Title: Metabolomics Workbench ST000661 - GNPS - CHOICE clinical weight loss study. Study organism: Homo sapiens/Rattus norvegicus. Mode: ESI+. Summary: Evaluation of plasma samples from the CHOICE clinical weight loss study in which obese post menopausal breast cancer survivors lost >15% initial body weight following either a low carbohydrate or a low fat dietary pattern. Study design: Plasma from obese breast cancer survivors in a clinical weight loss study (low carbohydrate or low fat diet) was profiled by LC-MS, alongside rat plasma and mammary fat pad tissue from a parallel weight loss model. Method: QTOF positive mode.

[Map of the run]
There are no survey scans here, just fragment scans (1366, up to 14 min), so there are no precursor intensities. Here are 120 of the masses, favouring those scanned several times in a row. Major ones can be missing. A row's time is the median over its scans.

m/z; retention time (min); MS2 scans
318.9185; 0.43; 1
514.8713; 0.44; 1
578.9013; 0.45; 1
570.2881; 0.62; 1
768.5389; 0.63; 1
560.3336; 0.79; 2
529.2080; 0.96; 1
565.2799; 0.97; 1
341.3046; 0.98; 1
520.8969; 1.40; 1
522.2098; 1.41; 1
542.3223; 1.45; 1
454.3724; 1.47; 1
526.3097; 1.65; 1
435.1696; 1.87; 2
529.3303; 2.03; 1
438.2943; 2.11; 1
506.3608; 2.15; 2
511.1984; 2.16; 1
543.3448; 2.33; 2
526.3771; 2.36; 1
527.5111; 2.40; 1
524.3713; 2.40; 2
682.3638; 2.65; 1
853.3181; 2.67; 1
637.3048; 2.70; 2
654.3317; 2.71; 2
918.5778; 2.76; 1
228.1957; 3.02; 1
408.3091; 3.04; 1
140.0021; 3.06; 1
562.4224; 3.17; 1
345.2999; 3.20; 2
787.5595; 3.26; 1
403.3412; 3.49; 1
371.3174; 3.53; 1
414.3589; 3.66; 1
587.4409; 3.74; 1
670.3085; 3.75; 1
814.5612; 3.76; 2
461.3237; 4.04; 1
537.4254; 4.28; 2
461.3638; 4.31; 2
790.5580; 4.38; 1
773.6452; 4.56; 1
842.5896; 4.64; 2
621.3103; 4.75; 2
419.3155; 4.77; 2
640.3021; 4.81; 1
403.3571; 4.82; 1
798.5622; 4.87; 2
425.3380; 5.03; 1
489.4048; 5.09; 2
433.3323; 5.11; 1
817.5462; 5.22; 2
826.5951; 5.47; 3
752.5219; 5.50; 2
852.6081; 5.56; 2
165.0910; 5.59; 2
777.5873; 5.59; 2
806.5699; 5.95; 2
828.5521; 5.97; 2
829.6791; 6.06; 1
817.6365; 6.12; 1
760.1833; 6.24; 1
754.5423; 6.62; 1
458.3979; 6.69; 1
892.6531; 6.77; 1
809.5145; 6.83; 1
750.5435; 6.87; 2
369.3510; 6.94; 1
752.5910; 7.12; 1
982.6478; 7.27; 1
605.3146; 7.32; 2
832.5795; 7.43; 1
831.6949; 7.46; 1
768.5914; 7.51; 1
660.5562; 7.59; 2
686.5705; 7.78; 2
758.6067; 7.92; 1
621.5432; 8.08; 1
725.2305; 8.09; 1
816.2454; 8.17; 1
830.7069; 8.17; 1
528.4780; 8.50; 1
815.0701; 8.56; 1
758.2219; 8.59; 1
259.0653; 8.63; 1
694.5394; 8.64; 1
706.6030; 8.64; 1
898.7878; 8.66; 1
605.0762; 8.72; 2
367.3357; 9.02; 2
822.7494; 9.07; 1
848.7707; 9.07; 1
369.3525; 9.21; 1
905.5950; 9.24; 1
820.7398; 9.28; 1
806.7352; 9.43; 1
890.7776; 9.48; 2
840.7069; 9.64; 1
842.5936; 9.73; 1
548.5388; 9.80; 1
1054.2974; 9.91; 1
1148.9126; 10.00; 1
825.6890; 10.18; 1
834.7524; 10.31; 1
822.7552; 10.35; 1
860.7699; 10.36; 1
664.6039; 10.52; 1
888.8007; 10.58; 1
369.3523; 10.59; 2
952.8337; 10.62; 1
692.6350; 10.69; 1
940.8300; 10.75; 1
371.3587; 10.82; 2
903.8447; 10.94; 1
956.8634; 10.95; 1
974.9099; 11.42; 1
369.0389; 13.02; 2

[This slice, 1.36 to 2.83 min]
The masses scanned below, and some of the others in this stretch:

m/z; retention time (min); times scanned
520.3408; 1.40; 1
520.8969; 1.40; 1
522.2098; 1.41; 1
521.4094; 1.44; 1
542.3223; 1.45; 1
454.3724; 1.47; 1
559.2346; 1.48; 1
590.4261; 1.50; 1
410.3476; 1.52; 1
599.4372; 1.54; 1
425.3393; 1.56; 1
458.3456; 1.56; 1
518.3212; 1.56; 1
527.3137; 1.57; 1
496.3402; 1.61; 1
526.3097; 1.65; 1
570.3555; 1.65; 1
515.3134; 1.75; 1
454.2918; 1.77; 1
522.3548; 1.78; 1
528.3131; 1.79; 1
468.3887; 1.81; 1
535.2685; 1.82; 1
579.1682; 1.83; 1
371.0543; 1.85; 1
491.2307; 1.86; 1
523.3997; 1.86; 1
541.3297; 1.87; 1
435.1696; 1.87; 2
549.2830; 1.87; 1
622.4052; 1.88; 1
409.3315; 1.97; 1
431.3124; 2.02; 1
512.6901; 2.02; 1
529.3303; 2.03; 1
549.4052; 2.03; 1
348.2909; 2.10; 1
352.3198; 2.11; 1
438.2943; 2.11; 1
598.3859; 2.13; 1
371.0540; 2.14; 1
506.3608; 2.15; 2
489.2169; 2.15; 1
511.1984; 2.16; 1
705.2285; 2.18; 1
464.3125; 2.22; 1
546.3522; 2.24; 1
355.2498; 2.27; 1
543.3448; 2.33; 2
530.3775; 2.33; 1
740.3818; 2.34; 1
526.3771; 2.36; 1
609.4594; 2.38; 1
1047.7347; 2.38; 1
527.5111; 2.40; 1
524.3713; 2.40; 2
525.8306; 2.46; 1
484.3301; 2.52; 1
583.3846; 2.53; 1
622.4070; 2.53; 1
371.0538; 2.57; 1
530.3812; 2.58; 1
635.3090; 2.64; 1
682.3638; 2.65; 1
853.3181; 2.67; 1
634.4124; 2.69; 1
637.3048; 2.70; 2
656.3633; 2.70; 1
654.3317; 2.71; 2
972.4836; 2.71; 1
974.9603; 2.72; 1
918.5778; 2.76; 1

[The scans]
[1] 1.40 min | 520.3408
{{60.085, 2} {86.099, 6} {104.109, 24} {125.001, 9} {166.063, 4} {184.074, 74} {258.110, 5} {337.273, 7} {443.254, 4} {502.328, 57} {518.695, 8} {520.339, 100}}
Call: A weak lead: LPC 18:2, C26H50NO7P, [M+H]+. (p = 0.58).
Fragment ions:
  125.001 = C2H6O4P+
  166.063 = C5H13NO3P+
  184.074 = C5H15NO4P+
  258.110 = C8H21NO6P+
  337.273 = C21H37O3+
  443.254 = C23H40O6P+
  502.328 = C26H49NO6P+ (H2O lost)
  520.339 = C26H51NO7P+ precursor

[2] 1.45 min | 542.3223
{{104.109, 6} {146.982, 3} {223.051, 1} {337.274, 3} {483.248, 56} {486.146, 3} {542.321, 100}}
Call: Elutes with scan 1, and together they fit one molecule, C26H50NO7P, as [M+H]+ there and [M+Na]+ here. The ion is then C26H50NNaO7P+.
Fragment ions:
  146.982 = C2H5NaO4P+
  483.248 = C23H41NaO7P+ (C3H9N lost)
  542.321 = C26H50NNaO7P+ precursor

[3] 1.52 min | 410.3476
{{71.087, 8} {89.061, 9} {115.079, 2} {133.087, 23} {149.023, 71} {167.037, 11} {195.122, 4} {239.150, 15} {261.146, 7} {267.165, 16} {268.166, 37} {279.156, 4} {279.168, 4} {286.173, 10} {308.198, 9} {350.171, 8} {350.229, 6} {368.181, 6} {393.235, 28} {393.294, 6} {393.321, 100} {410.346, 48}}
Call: Precursor loses NH3 to 393.321. Fragments with one fitting formula: 133.087 C6H13O3+, 71.087 C5H11+.

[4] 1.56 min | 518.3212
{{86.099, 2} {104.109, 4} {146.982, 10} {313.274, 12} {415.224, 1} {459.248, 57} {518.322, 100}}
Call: A weak lead: LPC 16:0, C24H50NO7P, [M+Na]+. (p = 0.63).
Fragment ions:
  146.982 = C2H5NaO4P+
  313.274 = C19H37O3+
  459.248 = C21H41NaO7P+ (C3H9N lost)
  518.322 = C24H50NNaO7P+ precursor

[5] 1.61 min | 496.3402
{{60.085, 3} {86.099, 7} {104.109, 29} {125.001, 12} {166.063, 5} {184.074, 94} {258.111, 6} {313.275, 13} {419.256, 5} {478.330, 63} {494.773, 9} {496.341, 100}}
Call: Appears at about the same time as scan 4, and together they fit one molecule, C24H50NO7P, as [M+Na]+ there and [M+H]+ here. C24H50NO7P, seen as [M+H]+: LPC 16:0. (lysophosphatidylcholine).
Fragment ions:
  125.001 = C2H6O4P+
  166.063 = C5H13NO3P+
  184.074 = C5H15NO4P+
  258.111 = C8H21NO6P+
  313.275 = C19H37O3+
  419.256 = C21H40O6P+
  478.330 = C24H49NO6P+ (H2O lost)
  496.341 = C24H51NO7P+ precursor

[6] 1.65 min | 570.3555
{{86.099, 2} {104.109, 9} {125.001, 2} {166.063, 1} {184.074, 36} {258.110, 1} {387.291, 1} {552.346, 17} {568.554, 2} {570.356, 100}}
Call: Ion formula C30H53NO7P+; adduct and structure open. (p = 0.96). Class: Glycerophospholipids. This scan alone may not settle the call.
Fragment ions:
  125.001 = C2H6O4P+
  184.074 = C5H15NO4P+
  552.346 = C30H51NO6P+ (H2O lost)
  570.356 = C30H53NO7P+ precursor

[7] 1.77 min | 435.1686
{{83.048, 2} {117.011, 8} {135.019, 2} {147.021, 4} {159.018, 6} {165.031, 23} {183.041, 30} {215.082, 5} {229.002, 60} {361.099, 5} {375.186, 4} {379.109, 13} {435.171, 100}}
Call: Likely formula C19H32O7P2 ([M+H]+, ion C19H33O7P2+). (p = 0.81).
Possible structures for C19H32O7P2 [M+H]+ (probability):
  CC(C)(C)c1ccc(OP2OCC(CO)(COP(O)O)CO2)c(C(C)(C)C)c1 (in silico): 0.18
  not listed: 0.82
Fragment ions:
  147.021 = C5H8O3P+
  165.031 = C5H10O4P+
  229.002 = C5H11O6P2+
  361.099 = C15H23O6P2+ (C4H10O lost)
  379.109 = C15H25O7P2+ (C4H8 lost)
  435.171 = C19H33O7P2+ precursor

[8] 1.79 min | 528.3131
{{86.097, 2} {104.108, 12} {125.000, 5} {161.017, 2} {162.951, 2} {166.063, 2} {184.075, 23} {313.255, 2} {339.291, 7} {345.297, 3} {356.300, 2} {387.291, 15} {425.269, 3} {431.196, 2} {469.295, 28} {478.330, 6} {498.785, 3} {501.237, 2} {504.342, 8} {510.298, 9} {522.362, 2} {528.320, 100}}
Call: Fragments with one fitting formula: 104.108 C5H14NO+, 86.097 C5H12N+.

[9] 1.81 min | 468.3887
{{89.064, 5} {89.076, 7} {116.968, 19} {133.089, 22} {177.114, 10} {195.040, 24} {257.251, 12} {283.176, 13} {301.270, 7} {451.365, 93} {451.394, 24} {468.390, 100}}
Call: Tentative composition C24H54NO7+. (p = 0.56).
Fragment ions:
  283.176 = C12H27O7+
  451.365 = C24H51O7+ (NH3 lost)
  468.390 = C24H54NO7+ precursor

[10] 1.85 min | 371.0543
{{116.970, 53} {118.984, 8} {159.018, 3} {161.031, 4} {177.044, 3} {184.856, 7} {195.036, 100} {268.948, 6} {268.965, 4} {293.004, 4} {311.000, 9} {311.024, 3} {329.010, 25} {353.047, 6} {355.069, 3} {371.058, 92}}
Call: Likely metal adduct ion. (p = 0.78)

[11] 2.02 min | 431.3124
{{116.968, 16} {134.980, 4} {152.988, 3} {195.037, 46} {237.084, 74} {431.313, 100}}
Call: Tentative composition C25H44NaO4+. This ion alone may not settle the call. Much of the strong signal is not assigned to this ion.

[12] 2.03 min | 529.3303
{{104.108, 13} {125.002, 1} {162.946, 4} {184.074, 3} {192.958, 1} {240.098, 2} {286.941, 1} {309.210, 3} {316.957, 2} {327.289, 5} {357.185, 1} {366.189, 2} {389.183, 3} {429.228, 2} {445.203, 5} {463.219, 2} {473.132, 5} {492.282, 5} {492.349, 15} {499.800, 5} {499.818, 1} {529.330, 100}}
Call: Fragments with one fitting formula: 104.108 C5H14NO+.

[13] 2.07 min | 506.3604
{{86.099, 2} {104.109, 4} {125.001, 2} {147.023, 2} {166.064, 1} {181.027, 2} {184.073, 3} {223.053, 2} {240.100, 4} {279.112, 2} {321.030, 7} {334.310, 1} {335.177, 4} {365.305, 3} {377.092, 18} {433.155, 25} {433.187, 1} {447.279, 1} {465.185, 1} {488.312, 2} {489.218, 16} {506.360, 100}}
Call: Tentative composition C26H53NO6P+.

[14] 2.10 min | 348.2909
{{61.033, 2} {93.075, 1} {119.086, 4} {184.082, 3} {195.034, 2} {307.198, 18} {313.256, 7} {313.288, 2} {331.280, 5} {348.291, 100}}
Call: Precursor loses H2O + NH3 to 313.256. Fragments with one fitting formula: 119.086 C9H11+.

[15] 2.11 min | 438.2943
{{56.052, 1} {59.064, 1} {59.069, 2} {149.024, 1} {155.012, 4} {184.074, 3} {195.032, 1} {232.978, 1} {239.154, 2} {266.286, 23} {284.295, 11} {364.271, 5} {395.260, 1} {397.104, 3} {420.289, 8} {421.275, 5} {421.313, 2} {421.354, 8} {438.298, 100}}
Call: Probably LPE O-16:1, C21H44NO6P, as [M+H]+. (p = 0.87).
Fragment ions:
  149.024 = C8H5O3+
  184.074 = C5H15NO4P+
  266.286 = C18H36N+
  284.295 = C18H38NO+
  420.289 = C21H43NO5P+ (H2O lost)
  421.275 = C21H42O6P+ (NH3 lost)
  438.298 = C21H45NO6P+ precursor

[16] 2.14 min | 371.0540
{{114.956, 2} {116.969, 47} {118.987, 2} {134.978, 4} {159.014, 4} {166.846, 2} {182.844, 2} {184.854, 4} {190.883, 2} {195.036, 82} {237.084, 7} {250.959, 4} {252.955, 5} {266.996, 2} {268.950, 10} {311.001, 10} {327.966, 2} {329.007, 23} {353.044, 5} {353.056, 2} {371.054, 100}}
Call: Likely metal adduct ion. (p = 0.78)

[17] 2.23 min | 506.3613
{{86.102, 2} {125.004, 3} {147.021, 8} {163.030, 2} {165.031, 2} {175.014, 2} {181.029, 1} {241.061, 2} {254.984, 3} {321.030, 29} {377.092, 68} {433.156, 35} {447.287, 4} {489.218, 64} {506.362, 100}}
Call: Tentative composition C26H53NO6P+. Much of the strong signal is not assigned to this ion.

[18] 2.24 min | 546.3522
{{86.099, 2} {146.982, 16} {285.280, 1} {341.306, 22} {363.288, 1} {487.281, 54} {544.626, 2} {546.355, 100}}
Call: Probably LPC 18:0, C26H54NO7P, as [M+Na]+. (p = 0.74).
Fragment ions:
  146.982 = C2H5NaO4P+
  341.306 = C21H41O3+
  487.281 = C23H45NaO7P+ (C3H9N lost)
  546.355 = C26H54NNaO7P+ precursor

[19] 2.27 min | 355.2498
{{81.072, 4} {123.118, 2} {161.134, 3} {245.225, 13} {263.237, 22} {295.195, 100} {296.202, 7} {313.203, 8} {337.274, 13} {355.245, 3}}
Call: Tentative formulas, best first: C19H36N2O2P+, score 0.09.

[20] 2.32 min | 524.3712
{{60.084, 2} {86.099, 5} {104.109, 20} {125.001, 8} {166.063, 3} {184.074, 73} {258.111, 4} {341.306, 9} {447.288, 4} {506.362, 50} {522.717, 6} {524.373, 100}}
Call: lysophosphatidylcholine; LPC 18:0; C26H54NO7P; [M+H]+. Branching and the place of the chain on the backbone are not determined.
Fragment ions:
  125.001 = C2H6O4P+
  166.063 = C5H13NO3P+
  184.074 = C5H15NO4P+
  258.111 = C8H21NO6P+
  341.306 = C21H41O3+
  447.288 = C23H44O6P+
  506.362 = C26H53NO6P+ (H2O lost)
  524.373 = C26H55NO7P+ precursor

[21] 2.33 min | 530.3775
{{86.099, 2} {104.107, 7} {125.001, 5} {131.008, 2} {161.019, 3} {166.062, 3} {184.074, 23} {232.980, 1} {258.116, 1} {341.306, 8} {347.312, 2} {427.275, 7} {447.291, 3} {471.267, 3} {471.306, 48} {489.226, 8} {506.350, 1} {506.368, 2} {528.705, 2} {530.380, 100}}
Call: Precursor loses C3H9N to 471.306. Fragments with one fitting formula: 104.107 C5H14NO+.

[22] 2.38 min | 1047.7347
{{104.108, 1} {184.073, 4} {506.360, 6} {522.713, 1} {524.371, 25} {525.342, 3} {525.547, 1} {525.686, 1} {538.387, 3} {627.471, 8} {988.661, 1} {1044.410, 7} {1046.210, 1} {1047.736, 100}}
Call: Comes out with scan 20, and together they fit one molecule, C26H54NO7P, as [M+H]+ there and [2M+H]+ here. The ion is then C52H109N2O14P2+.

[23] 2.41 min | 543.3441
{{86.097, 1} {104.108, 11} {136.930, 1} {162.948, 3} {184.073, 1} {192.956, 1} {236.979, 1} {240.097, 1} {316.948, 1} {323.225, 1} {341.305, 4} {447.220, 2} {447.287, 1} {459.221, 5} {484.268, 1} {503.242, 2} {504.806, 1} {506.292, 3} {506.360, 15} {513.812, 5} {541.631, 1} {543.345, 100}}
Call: Fragments with one fitting formula: 104.108 C5H14NO+, 86.097 C5H12N+.

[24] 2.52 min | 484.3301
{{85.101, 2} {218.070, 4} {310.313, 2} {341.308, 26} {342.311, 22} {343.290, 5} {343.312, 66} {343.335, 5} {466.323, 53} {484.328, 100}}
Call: Precursor loses H2O to 466.323, C2H8NO4P to 343.312.

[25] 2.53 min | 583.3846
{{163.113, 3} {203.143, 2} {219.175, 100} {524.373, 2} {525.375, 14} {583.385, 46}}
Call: Tentative composition C33H51N4O5+. (p = 0.57).
Possible structures for C33H47N3O5 [M+NH4]+ (probability):
  CC(C)(C)c1cc(Cn2c(=O)[nH]c(=O)n(Cc3cc(C(C)(C)C)c(O)c(C(C)(C)C)c3)c2=O)cc(C(C)(C)C)c1O: 0.46
  not listed: 0.54
Fragment ions:
  219.175 = C15H23O+
  583.385 = C33H51N4O5+ precursor

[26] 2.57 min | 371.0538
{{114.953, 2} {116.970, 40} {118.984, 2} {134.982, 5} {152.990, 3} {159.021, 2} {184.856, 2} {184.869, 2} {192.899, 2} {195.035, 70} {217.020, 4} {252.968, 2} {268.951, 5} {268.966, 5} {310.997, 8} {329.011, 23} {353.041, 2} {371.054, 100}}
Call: Likely metal adduct ion. (p = 0.78)

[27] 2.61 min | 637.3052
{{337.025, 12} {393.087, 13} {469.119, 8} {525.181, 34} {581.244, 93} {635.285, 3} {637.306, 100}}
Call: Tentative composition C33H51O8P2+. This ion alone may not settle the call. (p = 0.76).
Fragment ions:
  393.087 = C15H23O8P2+
  469.119 = C21H27O8P2+
  525.181 = C25H35O8P2+
  581.244 = C29H43O8P2+ (C4H8 lost)
  637.306 = C33H51O8P2+ precursor

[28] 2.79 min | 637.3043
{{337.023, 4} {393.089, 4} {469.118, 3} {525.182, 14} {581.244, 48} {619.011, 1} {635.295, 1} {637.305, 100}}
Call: Tentative composition C33H51O8P2+. This ion alone may not settle the call. (p = 0.76).
Fragment ions:
  337.023 = C11H15O8P2+
  393.089 = C15H23O8P2+
  469.118 = C21H27O8P2+
  525.182 = C25H35O8P2+
  581.244 = C29H43O8P2+ (C4H8 lost)
  637.305 = C33H51O8P2+ precursor

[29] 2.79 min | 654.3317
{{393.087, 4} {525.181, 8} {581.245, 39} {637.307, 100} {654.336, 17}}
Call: Tentatively CC(C)(C)c1ccc(OP2(=O)OCC3(CO2)COP(=O)(Oc2ccc(C(C)(C)C)cc2C(C)(C)C)OC3)c(C(C)(C)C)c1 (C33H50O8P2, [M+NH4]+). (p = 0.63).
Possible structures for C33H50O8P2 [M+NH4]+ (probability):
  CC(C)(C)c1ccc(OP2(=O)OCC3(CO2)COP(=O)(Oc2ccc(C(C)(C)C)cc2C(C)(C)C)OC3)c(C(C)(C)C)c1: 0.63
  not listed: 0.37
Fragment ions:
  393.087 = C15H23O8P2+
  525.181 = C25H35O8P2+
  581.245 = C29H43O8P2+ (C4H11N lost)
  637.307 = C33H51O8P2+ (NH3 lost)
  654.336 = C33H54NO8P2+ precursor

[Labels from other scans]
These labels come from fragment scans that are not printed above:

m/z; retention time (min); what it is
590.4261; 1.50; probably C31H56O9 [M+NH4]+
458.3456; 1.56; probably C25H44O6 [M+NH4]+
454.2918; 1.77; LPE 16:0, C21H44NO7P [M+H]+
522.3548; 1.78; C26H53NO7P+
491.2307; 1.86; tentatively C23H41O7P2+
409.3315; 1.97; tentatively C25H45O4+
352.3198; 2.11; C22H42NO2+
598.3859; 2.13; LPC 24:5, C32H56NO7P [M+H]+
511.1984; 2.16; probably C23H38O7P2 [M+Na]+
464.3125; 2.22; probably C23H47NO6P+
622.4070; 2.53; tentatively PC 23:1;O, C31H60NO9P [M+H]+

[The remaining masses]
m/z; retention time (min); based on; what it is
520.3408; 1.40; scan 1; tentatively LPC 18:2, C26H50NO7P [M+H]+
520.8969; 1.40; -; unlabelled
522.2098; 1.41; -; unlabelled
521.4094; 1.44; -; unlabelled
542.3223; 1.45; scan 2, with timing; probably [M+Na]+ of the molecule that gives 520.3408 (tentatively LPC 18:2)
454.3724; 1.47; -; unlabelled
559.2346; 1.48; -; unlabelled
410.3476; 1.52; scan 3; unlabelled
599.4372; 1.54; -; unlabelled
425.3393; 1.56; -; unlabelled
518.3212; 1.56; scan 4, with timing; probably [M+Na]+ of the molecule that gives 496.3402 (putatively LPC 16:0)
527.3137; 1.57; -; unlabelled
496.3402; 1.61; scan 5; putatively LPC 16:0, C24H50NO7P [M+H]+
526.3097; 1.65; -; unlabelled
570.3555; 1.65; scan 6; probably C30H53NO7P+
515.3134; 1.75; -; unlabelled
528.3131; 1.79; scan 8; unlabelled
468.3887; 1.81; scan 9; tentatively C24H54NO7+
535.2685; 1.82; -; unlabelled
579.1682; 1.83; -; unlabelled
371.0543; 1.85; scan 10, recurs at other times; probably a metal adduct ion (perhaps background, or a peak's tail)
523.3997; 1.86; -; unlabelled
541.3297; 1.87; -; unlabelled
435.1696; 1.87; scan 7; probably C19H32O7P2 [M+H]+
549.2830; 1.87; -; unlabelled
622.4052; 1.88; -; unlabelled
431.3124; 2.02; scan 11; tentatively C25H44NaO4+ (the spectrum may be mixed)
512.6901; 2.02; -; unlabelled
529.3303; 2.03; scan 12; unlabelled
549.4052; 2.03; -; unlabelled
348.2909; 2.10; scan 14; unlabelled
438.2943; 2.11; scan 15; likely LPE O-16:1, C21H44NO6P [M+H]+
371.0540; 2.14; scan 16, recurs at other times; probably a metal adduct ion (perhaps background, or a peak's tail)
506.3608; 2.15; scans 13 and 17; tentatively C26H53NO6P+
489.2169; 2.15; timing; probably [M+H]+ of the molecule that gives 511.1984 (C23H38O7P2)
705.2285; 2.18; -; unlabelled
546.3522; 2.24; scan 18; likely LPC 18:0, C26H54NO7P [M+Na]+
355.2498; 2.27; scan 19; unlabelled
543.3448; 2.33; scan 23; unlabelled
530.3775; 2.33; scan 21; unlabelled
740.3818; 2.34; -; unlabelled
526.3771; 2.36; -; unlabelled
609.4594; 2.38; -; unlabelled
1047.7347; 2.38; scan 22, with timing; probably [2M+H]+ of the molecule that gives 524.3713 (LPC 18:0)
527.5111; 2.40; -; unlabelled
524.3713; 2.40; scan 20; LPC 18:0, C26H54NO7P [M+H]+
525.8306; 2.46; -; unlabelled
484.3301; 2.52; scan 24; unlabelled
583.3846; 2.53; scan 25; tentatively C33H51N4O5+
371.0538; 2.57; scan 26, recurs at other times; probably a metal adduct ion (perhaps background, or a peak's tail)
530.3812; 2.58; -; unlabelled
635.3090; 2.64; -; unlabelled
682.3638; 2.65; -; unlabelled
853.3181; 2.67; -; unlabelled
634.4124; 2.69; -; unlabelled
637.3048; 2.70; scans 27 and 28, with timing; probably [M+H]+ of the molecule that gives 654.3317 (C33H50O8P2), usually a lab contaminant
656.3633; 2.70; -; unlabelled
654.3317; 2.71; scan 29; tentatively CC(C)(C)c1ccc(OP2(=O)OCC3(CO2)COP(=O)(Oc2ccc(C(C)(C)C)cc2C(C)(C)C)OC3)c(C(C)(C)C)c1, C33H50O8P2 [M+NH4]+, usually a lab contaminant
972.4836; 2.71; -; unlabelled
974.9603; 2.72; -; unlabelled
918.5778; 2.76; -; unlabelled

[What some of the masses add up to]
- At 1.40 min, 2 masses probably come from one molecule, tentatively LPC 18:2 (C26H50NO7P): 520.3408 [M+H]+ and 542.3223 [M+Na]+.
- At 1.61 min, 2 masses probably come from one molecule, putatively LPC 16:0 (C24H50NO7P): 496.3402 [M+H]+ and 518.3212 [M+Na]+.
- At 2.16 min, 2 masses probably come from one molecule, C23H38O7P2: 511.1984 [M+Na]+ and 489.2169 [M+H]+.
- At 2.40 min, 2 masses probably come from one molecule, LPC 18:0 (C26H54NO7P): 524.3713 [M+H]+ and 1047.7347 [2M+H]+.
- At 2.71 min, 2 masses probably come from one molecule, tentatively CC(C)(C)c1ccc(OP2(=O)OCC3(CO2)COP(=O)(Oc2ccc(C(C)(C)C)cc2C(C)(C)C)OC3)c(C(C)(C)C)c1 (C33H50O8P2), usually a lab contaminant: 654.3317 [M+NH4]+ and 637.3048 [M+H]+.